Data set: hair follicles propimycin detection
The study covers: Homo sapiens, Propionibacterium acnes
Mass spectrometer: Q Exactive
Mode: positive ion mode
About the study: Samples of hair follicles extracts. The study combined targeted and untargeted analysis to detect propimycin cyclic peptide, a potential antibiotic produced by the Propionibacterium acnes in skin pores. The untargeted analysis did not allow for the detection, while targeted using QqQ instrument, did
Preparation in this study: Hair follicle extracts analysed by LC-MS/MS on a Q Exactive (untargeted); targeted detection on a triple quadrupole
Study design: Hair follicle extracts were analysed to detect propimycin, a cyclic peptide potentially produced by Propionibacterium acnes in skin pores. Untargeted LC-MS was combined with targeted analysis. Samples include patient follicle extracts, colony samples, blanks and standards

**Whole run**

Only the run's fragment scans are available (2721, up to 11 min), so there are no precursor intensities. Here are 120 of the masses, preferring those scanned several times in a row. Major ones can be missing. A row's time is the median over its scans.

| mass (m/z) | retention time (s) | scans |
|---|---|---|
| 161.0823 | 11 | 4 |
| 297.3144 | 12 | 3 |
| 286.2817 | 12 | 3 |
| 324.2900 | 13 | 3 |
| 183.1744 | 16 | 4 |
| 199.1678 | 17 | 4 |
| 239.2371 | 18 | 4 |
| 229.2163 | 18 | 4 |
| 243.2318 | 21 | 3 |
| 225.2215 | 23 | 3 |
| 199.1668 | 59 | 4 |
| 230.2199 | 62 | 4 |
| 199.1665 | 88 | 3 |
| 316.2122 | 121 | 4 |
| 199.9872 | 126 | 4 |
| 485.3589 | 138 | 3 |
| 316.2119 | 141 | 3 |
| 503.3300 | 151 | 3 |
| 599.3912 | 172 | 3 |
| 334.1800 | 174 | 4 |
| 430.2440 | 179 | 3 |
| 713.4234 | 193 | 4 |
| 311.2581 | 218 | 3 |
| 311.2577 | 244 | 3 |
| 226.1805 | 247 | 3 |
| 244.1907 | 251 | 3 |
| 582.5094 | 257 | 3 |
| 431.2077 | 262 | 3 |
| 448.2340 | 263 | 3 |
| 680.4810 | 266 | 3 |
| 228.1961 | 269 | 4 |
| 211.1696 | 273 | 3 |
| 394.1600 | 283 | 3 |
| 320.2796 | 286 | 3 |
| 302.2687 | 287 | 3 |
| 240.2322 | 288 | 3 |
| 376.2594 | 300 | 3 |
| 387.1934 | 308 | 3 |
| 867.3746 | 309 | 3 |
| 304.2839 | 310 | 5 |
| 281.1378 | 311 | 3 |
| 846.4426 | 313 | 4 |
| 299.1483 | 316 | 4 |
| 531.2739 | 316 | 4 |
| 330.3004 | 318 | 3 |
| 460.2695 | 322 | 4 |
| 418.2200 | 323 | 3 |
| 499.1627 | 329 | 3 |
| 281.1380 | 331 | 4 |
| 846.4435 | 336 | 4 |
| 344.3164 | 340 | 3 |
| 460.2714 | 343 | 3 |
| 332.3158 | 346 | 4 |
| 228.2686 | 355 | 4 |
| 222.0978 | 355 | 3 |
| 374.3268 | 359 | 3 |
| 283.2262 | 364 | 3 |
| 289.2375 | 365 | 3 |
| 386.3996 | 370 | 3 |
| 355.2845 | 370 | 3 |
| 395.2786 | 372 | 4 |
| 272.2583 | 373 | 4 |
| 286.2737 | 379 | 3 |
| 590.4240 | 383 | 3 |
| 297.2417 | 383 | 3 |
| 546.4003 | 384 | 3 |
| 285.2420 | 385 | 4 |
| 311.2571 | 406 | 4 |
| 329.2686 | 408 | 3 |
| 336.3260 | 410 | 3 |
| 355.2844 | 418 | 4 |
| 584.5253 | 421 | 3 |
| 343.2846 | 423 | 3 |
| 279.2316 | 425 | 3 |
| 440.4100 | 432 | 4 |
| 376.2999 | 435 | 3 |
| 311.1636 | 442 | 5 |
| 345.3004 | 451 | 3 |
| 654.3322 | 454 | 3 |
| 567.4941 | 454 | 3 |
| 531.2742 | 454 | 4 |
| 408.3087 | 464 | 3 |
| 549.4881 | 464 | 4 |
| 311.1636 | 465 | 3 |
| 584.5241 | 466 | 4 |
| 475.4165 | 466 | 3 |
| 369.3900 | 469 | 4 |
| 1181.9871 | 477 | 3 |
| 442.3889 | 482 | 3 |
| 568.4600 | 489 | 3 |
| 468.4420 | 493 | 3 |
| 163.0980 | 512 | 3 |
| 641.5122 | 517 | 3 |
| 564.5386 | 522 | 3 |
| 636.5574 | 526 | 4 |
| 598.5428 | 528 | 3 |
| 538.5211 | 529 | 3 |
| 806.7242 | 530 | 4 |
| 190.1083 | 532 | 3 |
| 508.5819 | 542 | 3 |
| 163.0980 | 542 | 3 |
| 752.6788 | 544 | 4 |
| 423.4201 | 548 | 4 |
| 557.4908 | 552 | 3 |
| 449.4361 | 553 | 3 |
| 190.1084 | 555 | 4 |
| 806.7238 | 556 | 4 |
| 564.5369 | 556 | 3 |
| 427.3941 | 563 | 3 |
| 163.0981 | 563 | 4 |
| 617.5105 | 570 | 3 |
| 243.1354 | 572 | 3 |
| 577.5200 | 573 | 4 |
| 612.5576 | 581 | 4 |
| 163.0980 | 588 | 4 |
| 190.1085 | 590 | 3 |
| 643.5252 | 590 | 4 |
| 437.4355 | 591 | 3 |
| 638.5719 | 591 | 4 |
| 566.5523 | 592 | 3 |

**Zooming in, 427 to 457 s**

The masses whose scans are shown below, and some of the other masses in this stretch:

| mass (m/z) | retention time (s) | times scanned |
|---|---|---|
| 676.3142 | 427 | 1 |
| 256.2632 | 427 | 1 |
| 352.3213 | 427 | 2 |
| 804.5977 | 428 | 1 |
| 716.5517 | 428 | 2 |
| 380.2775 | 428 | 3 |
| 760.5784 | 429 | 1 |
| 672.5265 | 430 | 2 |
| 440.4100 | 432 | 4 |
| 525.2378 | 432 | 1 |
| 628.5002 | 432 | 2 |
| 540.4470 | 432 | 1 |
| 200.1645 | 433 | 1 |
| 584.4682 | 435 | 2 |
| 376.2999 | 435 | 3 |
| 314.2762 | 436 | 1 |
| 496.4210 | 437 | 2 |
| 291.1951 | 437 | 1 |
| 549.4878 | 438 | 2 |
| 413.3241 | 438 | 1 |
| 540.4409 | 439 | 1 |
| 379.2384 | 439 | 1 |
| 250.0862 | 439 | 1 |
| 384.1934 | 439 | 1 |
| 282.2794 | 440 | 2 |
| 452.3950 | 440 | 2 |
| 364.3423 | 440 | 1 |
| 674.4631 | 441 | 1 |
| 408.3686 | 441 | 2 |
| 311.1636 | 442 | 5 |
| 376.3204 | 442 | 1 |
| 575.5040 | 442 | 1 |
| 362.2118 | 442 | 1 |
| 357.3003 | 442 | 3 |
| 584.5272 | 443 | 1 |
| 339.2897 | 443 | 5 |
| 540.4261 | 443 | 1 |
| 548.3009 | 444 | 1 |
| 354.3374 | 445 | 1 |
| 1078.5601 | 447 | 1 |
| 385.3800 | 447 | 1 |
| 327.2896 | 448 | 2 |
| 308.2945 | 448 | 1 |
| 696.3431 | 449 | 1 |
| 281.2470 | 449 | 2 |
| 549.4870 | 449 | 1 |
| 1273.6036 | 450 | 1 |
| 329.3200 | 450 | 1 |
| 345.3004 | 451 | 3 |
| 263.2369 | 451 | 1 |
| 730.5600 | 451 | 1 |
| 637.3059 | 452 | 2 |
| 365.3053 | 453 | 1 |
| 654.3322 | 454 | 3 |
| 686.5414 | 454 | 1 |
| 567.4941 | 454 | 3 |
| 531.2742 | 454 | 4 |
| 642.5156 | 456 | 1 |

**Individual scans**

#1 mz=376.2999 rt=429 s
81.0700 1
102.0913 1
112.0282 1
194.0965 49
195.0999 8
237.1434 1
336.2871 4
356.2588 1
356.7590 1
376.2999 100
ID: Best ion formula, uncertain: C27H38N+.
Peak assignments:
- 194.0965: C14H12N+
- 376.2999: C27H38N+ precursor

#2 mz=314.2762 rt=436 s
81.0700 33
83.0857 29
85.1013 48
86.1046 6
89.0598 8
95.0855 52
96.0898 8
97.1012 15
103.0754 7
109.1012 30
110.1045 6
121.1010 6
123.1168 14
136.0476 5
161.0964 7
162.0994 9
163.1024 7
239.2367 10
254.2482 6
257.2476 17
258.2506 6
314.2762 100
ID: C19H37O3+; most likely C19H36O3 as [M+H]+. No structure assigned. The selected precursor is its M+1 isotope peak.

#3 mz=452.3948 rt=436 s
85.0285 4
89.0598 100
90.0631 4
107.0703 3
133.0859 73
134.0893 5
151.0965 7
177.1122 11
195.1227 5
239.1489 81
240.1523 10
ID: Likely CCCCCCCCCCCCCCOCCOCCOCCOCCOCCO or a close isomer (C24H50O6, [M+NH4]+). Likely class: Organooxygen compounds.
Peak assignments:
- 85.0285: C4H5O2+
- 151.0965: C6H15O4+
- 195.1227: C8H19O5+
- 239.1489: C10H23O6+

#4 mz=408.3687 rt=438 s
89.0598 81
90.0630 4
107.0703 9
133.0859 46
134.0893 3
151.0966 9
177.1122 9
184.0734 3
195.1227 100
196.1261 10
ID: Tentatively 2-[2-[2-(2-tetradecoxyethoxy)ethoxy]ethoxy]ethanol, CCCCCCCCCCCCCCOCCOCCOCCOCCO or a related isomer (C22H46O5, [M+NH4]+). Likely class: Organooxygen compounds.
Peak assignments:
- 107.0703: C4H11O3+
- 151.0966: C6H15O4+
- 195.1227: C8H19O5+

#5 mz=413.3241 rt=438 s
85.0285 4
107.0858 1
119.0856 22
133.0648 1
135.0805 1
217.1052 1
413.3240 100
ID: Comes out with scan 4, and the two masses fit one molecule, C22H46O5, as [M+NH4]+ there and [M+Na]+ here. Tentatively 2-[2-[2-(2-tetradecoxyethoxy)ethoxy]ethoxy]ethanol, CCCCCCCCCCCCCCOCCOCCOCCOCCO or a related isomer (C22H46O5, [M+Na]+). Likely class: Organooxygen compounds. Another ion of the same compound would help confirm this.
Peak assignments:
- 85.0285: C4H5O2+
- 119.0856: C9H11+
- 135.0805: C9H11O+
- 413.3240: C22H46NaO5+ precursor

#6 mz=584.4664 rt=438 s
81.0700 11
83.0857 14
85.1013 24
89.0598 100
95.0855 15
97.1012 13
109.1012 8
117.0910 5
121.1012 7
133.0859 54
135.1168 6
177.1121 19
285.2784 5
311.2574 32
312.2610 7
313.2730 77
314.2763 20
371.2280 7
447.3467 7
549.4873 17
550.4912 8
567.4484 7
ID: Low-mass fragments fit 109.1012 C8H13+, 97.1012 C7H13+, 95.0855 C7H11+, 89.0598 C4H9O2+, 85.1013 C6H13+, 83.0857 C6H11+, 81.0700 C6H9+. Commonly read as 89.0598 (polyethylene glycol unit), though other structures fit. Formula: undetermined. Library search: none.

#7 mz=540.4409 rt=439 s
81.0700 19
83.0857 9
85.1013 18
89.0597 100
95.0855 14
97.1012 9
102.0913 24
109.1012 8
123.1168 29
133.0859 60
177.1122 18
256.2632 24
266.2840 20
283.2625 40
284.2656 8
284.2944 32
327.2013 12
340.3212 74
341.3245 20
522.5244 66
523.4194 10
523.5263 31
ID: Low-mass fragments fit 109.1012 C8H13+, 97.1012 C7H13+, 95.0855 C7H11+, 89.0597 C4H9O2+, 85.1013 C6H13+, 83.0857 C6H11+, 81.0700 C6H9+. Commonly read as 89.0597 (polyethylene glycol unit), though other structures fit. Formula: undetermined. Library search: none.

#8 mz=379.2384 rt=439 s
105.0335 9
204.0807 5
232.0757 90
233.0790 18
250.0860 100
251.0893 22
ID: [M+NH4]+ of C24H27NO2: Octocrylene, CCCCC(CC)COC(=O)C(C#N)=C(c1ccccc1)c1ccccc1. Much of the strong signal is not assigned to this ion.

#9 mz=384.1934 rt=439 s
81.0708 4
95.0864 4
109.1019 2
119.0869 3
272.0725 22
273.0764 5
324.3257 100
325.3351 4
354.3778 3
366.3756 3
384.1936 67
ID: Comes out with scan 8, and together they fit one molecule, C24H27NO2, as [M+NH4]+ there and [M+Na]+ here. So this ion is probably C24H27NNaO2+.

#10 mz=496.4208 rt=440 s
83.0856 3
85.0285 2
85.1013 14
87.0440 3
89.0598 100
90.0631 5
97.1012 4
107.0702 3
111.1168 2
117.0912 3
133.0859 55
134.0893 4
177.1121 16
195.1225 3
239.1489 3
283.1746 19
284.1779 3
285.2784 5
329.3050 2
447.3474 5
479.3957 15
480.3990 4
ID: C26H58NO7+; most likely C26H54O7 as [M+NH4]+. No structure assigned.
Peak assignments:
- 85.1013: C6H13+
- 97.1012: C7H13+
- 283.1746: C12H27O7+
- 479.3957: C26H55O7+ (loss of NH3)

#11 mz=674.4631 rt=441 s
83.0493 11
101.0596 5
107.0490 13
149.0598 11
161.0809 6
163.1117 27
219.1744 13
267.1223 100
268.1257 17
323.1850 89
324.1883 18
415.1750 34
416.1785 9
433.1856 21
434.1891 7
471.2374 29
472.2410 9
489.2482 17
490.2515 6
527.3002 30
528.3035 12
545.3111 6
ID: [M+NH4]+ of C39H60O8, probably CC(C)(C)c1cc(CCC(=O)OCC(CO)(CO)COC(=O)CCc2cc(C(C)(C)C)c(O)c(C(C)(C)C)c2)cc(C(C)(C)C)c1O. Likely class: Benzene and substituted derivatives.
Peak assignments:
- 83.0493: C5H7O+
- 101.0596: C5H9O2+
- 107.0490: C7H7O+ hydroxybenzyl
- 149.0598: C9H9O2+
- 161.0809: C7H13O4+
- 163.1117: C11H15O+
- 219.1744: C15H23O+ from *Cc1cc(C(C)(C)C)c(O)c(C(C)(C)C)c1
- 267.1223: C14H19O5+
- 323.1850: C18H27O5+
- 433.1856: C23H29O8+
- 489.2482: C27H37O8+
- 545.3111: C31H45O8+
Structure candidates for C39H60O8 [M+NH4]+, most likely first:
- 76% CC(C)(C)c1cc(CCC(=O)OCC(CO)(CO)COC(=O)CCc2cc(C(C)(C)C)c(O)c(C(C)(C)C)c2)cc(C(C)(C)C)c1O
- 24% not listed

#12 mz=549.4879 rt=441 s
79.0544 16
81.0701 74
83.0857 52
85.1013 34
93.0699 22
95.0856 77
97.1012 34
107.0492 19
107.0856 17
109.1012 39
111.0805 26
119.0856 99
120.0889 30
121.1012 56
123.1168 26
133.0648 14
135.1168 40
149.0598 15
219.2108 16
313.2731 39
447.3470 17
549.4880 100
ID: Best ion formula, uncertain: C35H65O4+.
Peak assignments:
- 79.0544: C6H7+
- 81.0701: C6H9+
- 83.0857: C6H11+
- 85.1013: C6H13+
- 93.0699: C7H9+
- 95.0856: C7H11+
- 97.1012: C7H13+
- 107.0492: C7H7O+
- 107.0856: C8H11+
- 109.1012: C8H13+
- 111.0805: C7H11O+
- 119.0856: C9H11+
- 133.0648: C9H9O+
- 149.0598: C9H9O2+
- 219.2108: C16H27+
- 313.2731: C19H37O3+
- 549.4880: C35H65O4+ precursor

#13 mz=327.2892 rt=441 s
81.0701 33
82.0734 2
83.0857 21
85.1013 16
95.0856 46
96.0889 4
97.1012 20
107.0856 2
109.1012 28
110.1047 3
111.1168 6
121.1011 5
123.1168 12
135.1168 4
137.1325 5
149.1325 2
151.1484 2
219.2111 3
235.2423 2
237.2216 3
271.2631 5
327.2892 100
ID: Tentatively the lipid MG 17:0 (C20H40O4, [M+H-H2O]+).
Peak assignments:
- 81.0701: C6H9+
- 83.0857: C6H11+
- 85.1013: C6H13+
- 95.0856: C7H11+
- 97.1012: C7H13+
- 107.0856: C8H11+
- 109.1012: C8H13+
- 111.1168: C8H15+
- 137.1325: C10H17+
- 151.1484: C11H19+
- 235.2423: C17H31+ (loss of C3H8O3)
- 237.2216: C16H29O+ (loss of C4H10O2)
- 271.2631: C17H35O2+ (loss of C3H4O)
- 327.2892: C20H39O3+ precursor

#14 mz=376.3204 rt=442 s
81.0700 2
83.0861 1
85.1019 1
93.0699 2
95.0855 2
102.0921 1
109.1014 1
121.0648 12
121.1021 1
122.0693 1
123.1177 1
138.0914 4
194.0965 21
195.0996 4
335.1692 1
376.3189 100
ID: Best ion formula, uncertain: C24H42NO2+. This scan alone may not settle the call.

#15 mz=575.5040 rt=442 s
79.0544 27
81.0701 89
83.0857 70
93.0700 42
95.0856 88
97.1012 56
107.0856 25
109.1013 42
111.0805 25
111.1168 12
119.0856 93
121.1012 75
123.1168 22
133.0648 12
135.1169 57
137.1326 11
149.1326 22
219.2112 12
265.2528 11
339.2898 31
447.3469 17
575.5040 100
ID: Best ion formula, uncertain: C37H67O4+. The call may need more than this one scan.
Peak assignments:
- 79.0544: C6H7+
- 81.0701: C6H9+
- 83.0857: C6H11+
- 93.0700: C7H9+
- 95.0856: C7H11+
- 97.1012: C7H13+
- 107.0856: C8H11+
- 109.1013: C8H13+
- 111.0805: C7H11O+
- 111.1168: C8H15+
- 119.0856: C9H11+
- 133.0648: C9H9O+
- 137.1326: C10H17+
- 219.2112: C16H27+
- 265.2528: C18H33O+
- 339.2898: C21H39O3+
- 447.3469: C28H47O4+
- 575.5040: C37H67O4+ precursor

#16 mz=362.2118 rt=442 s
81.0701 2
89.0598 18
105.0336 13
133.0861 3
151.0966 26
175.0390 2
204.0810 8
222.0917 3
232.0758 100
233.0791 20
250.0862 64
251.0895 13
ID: Appears at about the same time as scan 8, and the two masses fit one molecule, C24H27NO2, as [M+NH4]+ there and [M+H]+ here. Level 3: C24H27NO2 | [M+H]+ | Octocrylene or isomer | CCC(CCCC)COC(=O)C(C#N)=C(c1ccccc1)c1ccccc1.
Peak assignments:
- 204.0810: C15H10N+
- 222.0917: C15H12NO+
- 232.0758: C16H10NO+
- 250.0862: C16H12NO2+

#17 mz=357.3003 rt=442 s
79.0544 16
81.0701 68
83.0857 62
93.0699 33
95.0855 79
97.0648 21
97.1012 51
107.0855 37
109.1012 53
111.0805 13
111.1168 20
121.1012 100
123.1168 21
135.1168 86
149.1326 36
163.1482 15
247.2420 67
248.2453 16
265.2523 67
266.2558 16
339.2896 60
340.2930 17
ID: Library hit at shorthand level: MG 18:1 | C21H40O4 | [M+H]+. Class: monoacylglycerol.
Peak assignments:
- 79.0544: C6H7+
- 81.0701: C6H9+
- 83.0857: C6H11+
- 93.0699: C7H9+
- 95.0855: C7H11+
- 97.0648: C6H9O+
- 97.1012: C7H13+
- 107.0855: C8H11+
- 109.1012: C8H13+
- 111.0805: C7H11O+
- 111.1168: C8H15+
- 163.1482: C12H19+
- 247.2420: C18H31+
- 265.2523: C18H33O+ (loss of C3H8O3)
- 339.2896: C21H39O3+ (loss of H2O)

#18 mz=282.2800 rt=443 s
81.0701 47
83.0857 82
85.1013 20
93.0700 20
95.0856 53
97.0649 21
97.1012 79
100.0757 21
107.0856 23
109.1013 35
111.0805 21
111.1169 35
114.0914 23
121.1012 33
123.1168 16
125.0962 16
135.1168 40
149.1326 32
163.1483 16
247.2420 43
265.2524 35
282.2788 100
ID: Tentatively the lipid FA 18:1 amide (C18H35NO, [M+H]+).
Peak assignments:
- 81.0701: C6H9+
- 83.0857: C6H11+
- 85.1013: C6H13+
- 93.0700: C7H9+
- 95.0856: C7H11+
- 97.0649: C6H9O+
- 97.1012: C7H13+
- 100.0757: C5H10NO+
- 107.0856: C8H11+
- 109.1013: C8H13+
- 111.0805: C7H11O+
- 111.1169: C8H15+
- 114.0914: C6H12NO+
- 125.0962: C8H13O+
- 247.2420: C18H31+ (loss of H2O + NH3)
- 265.2524: C18H33O+ (loss of NH3)
- 282.2788: C18H36NO+ precursor

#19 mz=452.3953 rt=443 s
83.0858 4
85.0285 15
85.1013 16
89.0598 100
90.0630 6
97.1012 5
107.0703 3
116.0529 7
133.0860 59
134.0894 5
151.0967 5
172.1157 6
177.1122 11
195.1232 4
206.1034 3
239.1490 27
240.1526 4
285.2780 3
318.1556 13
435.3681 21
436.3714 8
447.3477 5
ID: Tentatively CCCCCCCCCCCCCCOCCOCCOCCOCCOCCO or a related isomer (C24H50O6, [M+NH4]+). Likely class: Organooxygen compounds.
Peak assignments:
- 85.0285: C4H5O2+
- 85.1013: C6H13+
- 97.1012: C7H13+
- 151.0967: C6H15O4+
- 239.1490: C10H23O6+
- 435.3681: C24H51O6+ (loss of NH3)
Structure candidates for C24H50O6 [M+NH4]+, most likely first:
- 49% CCCCCCCCCCCCCCOCCOCCOCCOCCOCCO
- 51% not listed

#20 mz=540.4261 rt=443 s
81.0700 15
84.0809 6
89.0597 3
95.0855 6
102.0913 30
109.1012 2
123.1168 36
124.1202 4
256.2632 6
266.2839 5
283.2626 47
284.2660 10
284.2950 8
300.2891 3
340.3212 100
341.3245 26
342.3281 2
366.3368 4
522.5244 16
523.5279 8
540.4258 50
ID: C31H58NO6+; most likely C31H57NO6 as [M+H]+. No structure assigned. Likely class: Fatty Acyls.
Peak assignments:
- 81.0700: C6H9+
- 84.0809: C5H10N+
- 95.0855: C7H11+
- 102.0913: C5H12NO+
- 256.2632: C16H34NO+
- 266.2839: C18H36N+
- 283.2626: C18H35O2+
- 284.2950: C18H38NO+
- 340.3212: C21H42NO2+
- 540.4258: C31H58NO6+ precursor
Structure candidates for C31H57NO6 [M+H]+, most likely first:
- 23% CCCCCCCCCCCCCCCC(=O)OCCN1C(C)(C)CC(OC(=O)CCC(=O)O)CC1(C)C (in silico)
- 77% not listed

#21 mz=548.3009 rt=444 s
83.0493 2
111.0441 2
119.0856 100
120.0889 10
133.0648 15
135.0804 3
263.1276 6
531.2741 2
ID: Low-mass fragments fit 119.0856 C9H11+. Ranked ion formulas (unconfirmed): C25H46N3O8S+, score 0.23. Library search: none.

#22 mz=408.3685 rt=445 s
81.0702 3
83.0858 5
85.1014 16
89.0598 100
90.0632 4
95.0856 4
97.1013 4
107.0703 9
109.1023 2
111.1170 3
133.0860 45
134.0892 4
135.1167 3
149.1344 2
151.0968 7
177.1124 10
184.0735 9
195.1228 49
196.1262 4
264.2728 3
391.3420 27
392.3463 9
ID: Tentatively 2-[2-[2-(2-tetradecoxyethoxy)ethoxy]ethoxy]ethanol, CCCCCCCCCCCCCCOCCOCCOCCOCCO or a related isomer (C22H46O5, [M+NH4]+). Likely class: Organooxygen compounds.
Peak assignments:
- 83.0858: C6H11+
- 85.1014: C6H13+
- 95.0856: C7H11+
- 107.0703: C4H11O3+
- 151.0968: C6H15O4+
- 195.1228: C8H19O5+
- 391.3420: C22H47O5+ (loss of NH3)

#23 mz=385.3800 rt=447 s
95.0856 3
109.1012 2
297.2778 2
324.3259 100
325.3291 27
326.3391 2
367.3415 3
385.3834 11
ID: C23H49N2O2+; most likely C23H48N2O2 as [M+H]+. No structure assigned.
Peak assignments:
- 324.3259: C21H42NO+ (loss of C2H7NO)
- 385.3834: C23H49N2O2+ precursor
Structure candidates for C23H48N2O2 [M+H]+, most likely first:
- 49% N,N-dimethyl-3-(octadecanoylamino)propan-1-amine oxide, CCCCCCCCCCCCCCCCCC(=O)NCCC[N+](C)(C)[O-]
- 51% not listed

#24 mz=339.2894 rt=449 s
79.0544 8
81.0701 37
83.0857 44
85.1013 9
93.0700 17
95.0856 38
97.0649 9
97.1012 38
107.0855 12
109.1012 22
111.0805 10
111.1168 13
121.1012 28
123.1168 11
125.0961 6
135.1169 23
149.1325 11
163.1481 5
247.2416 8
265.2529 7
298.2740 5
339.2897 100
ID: Appears at about the same time as scan 17, and together they fit one molecule, C21H40O4, as [M+H]+ there and [M+H-H2O]+ here. The ion is then C21H39O3+.
Peak assignments:
- 79.0544: C6H7+
- 81.0701: C6H9+
- 83.0857: C6H11+
- 85.1013: C6H13+
- 93.0700: C7H9+
- 95.0856: C7H11+
- 97.0649: C6H9O+
- 97.1012: C7H13+
- 107.0855: C8H11+
- 109.1012: C8H13+
- 111.0805: C7H11O+
- 111.1168: C8H15+
- 125.0961: C8H13O+
- 163.1481: C12H19+
- 247.2416: C18H31+ (loss of C3H8O3)
- 265.2529: C18H33O+ (loss of C3H6O2)
- 339.2897: C21H39O3+ precursor

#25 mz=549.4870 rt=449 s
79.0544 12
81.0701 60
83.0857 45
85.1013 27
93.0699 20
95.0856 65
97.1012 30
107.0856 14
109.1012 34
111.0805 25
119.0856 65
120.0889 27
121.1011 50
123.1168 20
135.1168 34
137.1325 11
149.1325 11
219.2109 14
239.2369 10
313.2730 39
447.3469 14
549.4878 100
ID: C35H65O4+; most likely C35H66O5 as [M+H-H2O]+. No structure assigned. Likely class: Glycerolipids.
Peak assignments:
- 79.0544: C6H7+
- 81.0701: C6H9+
- 83.0857: C6H11+
- 85.1013: C6H13+
- 93.0699: C7H9+
- 95.0856: C7H11+
- 97.1012: C7H13+
- 107.0856: C8H11+
- 109.1012: C8H13+
- 111.0805: C7H11O+
- 119.0856: C9H11+
- 137.1325: C10H17+
- 219.2109: C16H27+
- 239.2369: C16H31O+
- 313.2730: C19H37O3+
- 549.4878: C35H65O4+ precursor

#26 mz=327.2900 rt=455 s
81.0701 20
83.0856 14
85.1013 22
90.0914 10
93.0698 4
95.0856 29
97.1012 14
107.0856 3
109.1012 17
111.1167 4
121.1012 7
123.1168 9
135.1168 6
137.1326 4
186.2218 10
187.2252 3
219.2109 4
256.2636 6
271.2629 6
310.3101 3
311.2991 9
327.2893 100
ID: Tentatively the lipid MG 17:0 (C20H40O4, [M+H-H2O]+).
Peak assignments:
- 81.0701: C6H9+
- 83.0856: C6H11+
- 85.1013: C6H13+
- 93.0698: C7H9+
- 95.0856: C7H11+
- 97.1012: C7H13+
- 107.0856: C8H11+
- 109.1012: C8H13+
- 111.1167: C8H15+
- 137.1326: C10H17+
- 271.2629: C17H35O2+ (loss of C3H4O)
- 327.2893: C20H39O3+ precursor

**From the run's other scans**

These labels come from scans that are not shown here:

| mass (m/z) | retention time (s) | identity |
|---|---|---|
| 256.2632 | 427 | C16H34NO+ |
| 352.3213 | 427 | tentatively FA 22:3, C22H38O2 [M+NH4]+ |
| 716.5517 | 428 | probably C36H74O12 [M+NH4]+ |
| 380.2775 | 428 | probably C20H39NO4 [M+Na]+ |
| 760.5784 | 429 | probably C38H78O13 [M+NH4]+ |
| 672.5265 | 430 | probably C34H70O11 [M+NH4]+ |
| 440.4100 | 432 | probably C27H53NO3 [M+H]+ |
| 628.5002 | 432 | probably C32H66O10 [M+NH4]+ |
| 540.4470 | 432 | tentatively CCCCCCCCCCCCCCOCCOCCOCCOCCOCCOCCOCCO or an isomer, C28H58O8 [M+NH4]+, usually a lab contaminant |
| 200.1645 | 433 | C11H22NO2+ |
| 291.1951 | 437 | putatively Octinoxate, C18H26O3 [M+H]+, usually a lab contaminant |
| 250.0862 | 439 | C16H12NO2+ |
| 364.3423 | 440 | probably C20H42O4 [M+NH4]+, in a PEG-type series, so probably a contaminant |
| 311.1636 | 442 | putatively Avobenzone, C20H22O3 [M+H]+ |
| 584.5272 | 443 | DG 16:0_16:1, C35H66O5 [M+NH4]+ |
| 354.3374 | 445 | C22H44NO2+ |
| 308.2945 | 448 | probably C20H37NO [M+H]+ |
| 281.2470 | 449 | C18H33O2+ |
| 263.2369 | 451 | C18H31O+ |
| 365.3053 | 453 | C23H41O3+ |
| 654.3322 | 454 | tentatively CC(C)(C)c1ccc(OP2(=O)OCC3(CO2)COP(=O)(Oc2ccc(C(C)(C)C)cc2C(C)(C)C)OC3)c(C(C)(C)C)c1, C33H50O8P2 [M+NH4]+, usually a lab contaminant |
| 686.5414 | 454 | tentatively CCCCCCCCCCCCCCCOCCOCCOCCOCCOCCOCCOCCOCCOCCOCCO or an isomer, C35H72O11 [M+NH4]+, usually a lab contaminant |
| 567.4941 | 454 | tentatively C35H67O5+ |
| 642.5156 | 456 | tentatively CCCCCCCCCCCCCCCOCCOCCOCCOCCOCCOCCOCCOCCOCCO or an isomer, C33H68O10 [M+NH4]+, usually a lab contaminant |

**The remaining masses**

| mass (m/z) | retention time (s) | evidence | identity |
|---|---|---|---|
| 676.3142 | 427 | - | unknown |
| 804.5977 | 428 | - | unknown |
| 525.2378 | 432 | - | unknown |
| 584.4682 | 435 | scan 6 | unknown |
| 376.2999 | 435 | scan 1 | tentatively C27H38N+ |
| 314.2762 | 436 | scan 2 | perhaps an isotope peak of C19H37O3+ |
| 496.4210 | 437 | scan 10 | probably C26H54O7 [M+NH4]+, in a PEG-type series, so probably a contaminant |
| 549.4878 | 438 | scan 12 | tentatively C35H65O4+ |
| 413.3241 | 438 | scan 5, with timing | probably [M+Na]+ of the molecule that gives 408.3686 (C22H46O5), usually a lab contaminant |
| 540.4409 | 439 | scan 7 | unknown |
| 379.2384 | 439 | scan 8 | likely Octocrylene, C24H27NO2 [M+NH4]+ (the spectrum may be mixed), usually a lab contaminant |
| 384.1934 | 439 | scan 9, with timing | probably [M+Na]+ of the molecule that gives 379.2384 (likely Octocrylene), usually a lab contaminant |
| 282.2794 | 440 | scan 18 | tentatively FA 18:1 amide, C18H35NO [M+H]+, usually a lab contaminant |
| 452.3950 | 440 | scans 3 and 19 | likely CCCCCCCCCCCCCCOCCOCCOCCOCCOCCO or an isomer, C24H50O6 [M+NH4]+, usually a lab contaminant |
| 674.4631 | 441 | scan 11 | likely CC(C)(C)c1cc(CCC(=O)OCC(CO)(CO)COC(=O)CCc2cc(C(C)(C)C)c(O)c(C(C)(C)C)c2)cc(C(C)(C)C)c1O, C39H60O8 [M+NH4]+, usually a lab contaminant |
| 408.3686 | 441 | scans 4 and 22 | tentatively 2-[2-[2-(2-tetradecoxyethoxy)ethoxy]ethoxy]ethanol or an isomer, C22H46O5 [M+NH4]+, usually a lab contaminant |
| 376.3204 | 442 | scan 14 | tentatively C24H42NO2+ |
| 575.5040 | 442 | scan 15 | tentatively C37H67O4+ |
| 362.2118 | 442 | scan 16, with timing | probably [M+H]+ of the molecule that gives 379.2384 (likely Octocrylene), usually a lab contaminant |
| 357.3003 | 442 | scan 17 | putatively MG 18:1, C21H40O4 [M+H]+ |
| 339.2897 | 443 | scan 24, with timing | probably [M+H-H2O]+ of the molecule that gives 357.3003 (putatively MG 18:1) |
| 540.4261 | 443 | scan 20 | probably C31H57NO6 [M+H]+ |
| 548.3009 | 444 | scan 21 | unknown |
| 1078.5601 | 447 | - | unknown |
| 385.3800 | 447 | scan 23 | probably C23H48N2O2 [M+H]+ |
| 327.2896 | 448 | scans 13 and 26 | tentatively MG 17:0, C20H40O4 [M+H-H2O]+ |
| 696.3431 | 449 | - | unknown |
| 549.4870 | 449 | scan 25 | probably C35H66O5 [M+H-H2O]+ |
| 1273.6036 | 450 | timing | probably [2M+H]+ of the molecule that gives 654.3322 (C33H50O8P2), usually a lab contaminant |
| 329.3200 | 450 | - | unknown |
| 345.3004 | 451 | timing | probably [M+H]+ of the molecule that gives 327.2896 (tentatively MG 17:0) |
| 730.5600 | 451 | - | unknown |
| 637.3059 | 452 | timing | probably [M+H]+ of the molecule that gives 654.3322 (C33H50O8P2), usually a lab contaminant |
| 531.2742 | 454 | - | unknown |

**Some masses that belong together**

- At 439 s, 3 masses probably come from one molecule, likely Octocrylene (C24H27NO2), usually a lab contaminant: 379.2384 [M+NH4]+, 362.2118 [M+H]+ and 384.1934 [M+Na]+.
- At 441 s, 2 masses probably come from one molecule, tentatively 2-[2-[2-(2-tetradecoxyethoxy)ethoxy]ethoxy]ethanol or an isomer (C22H46O5), usually a lab contaminant: 408.3686 [M+NH4]+ and 413.3241 [M+Na]+.
- At 442 s, 2 masses probably come from one molecule, putatively MG 18:1 (C21H40O4): 357.3003 [M+H]+ and 339.2897 [M+H-H2O]+.
- At 448 s, 2 masses probably come from one molecule, tentatively MG 17:0 (C20H40O4): 327.2896 [M+H-H2O]+ and 345.3004 [M+H]+.
- At 454 s, 3 masses probably come from one molecule, tentatively CC(C)(C)c1ccc(OP2(=O)OCC3(CO2)COP(=O)(Oc2ccc(C(C)(C)C)cc2C(C)(C)C)OC3)c(C(C)(C)C)c1 (C33H50O8P2), usually a lab contaminant: 654.3322 [M+NH4]+, 637.3059 [M+H]+ and 1273.6036 [2M+H]+.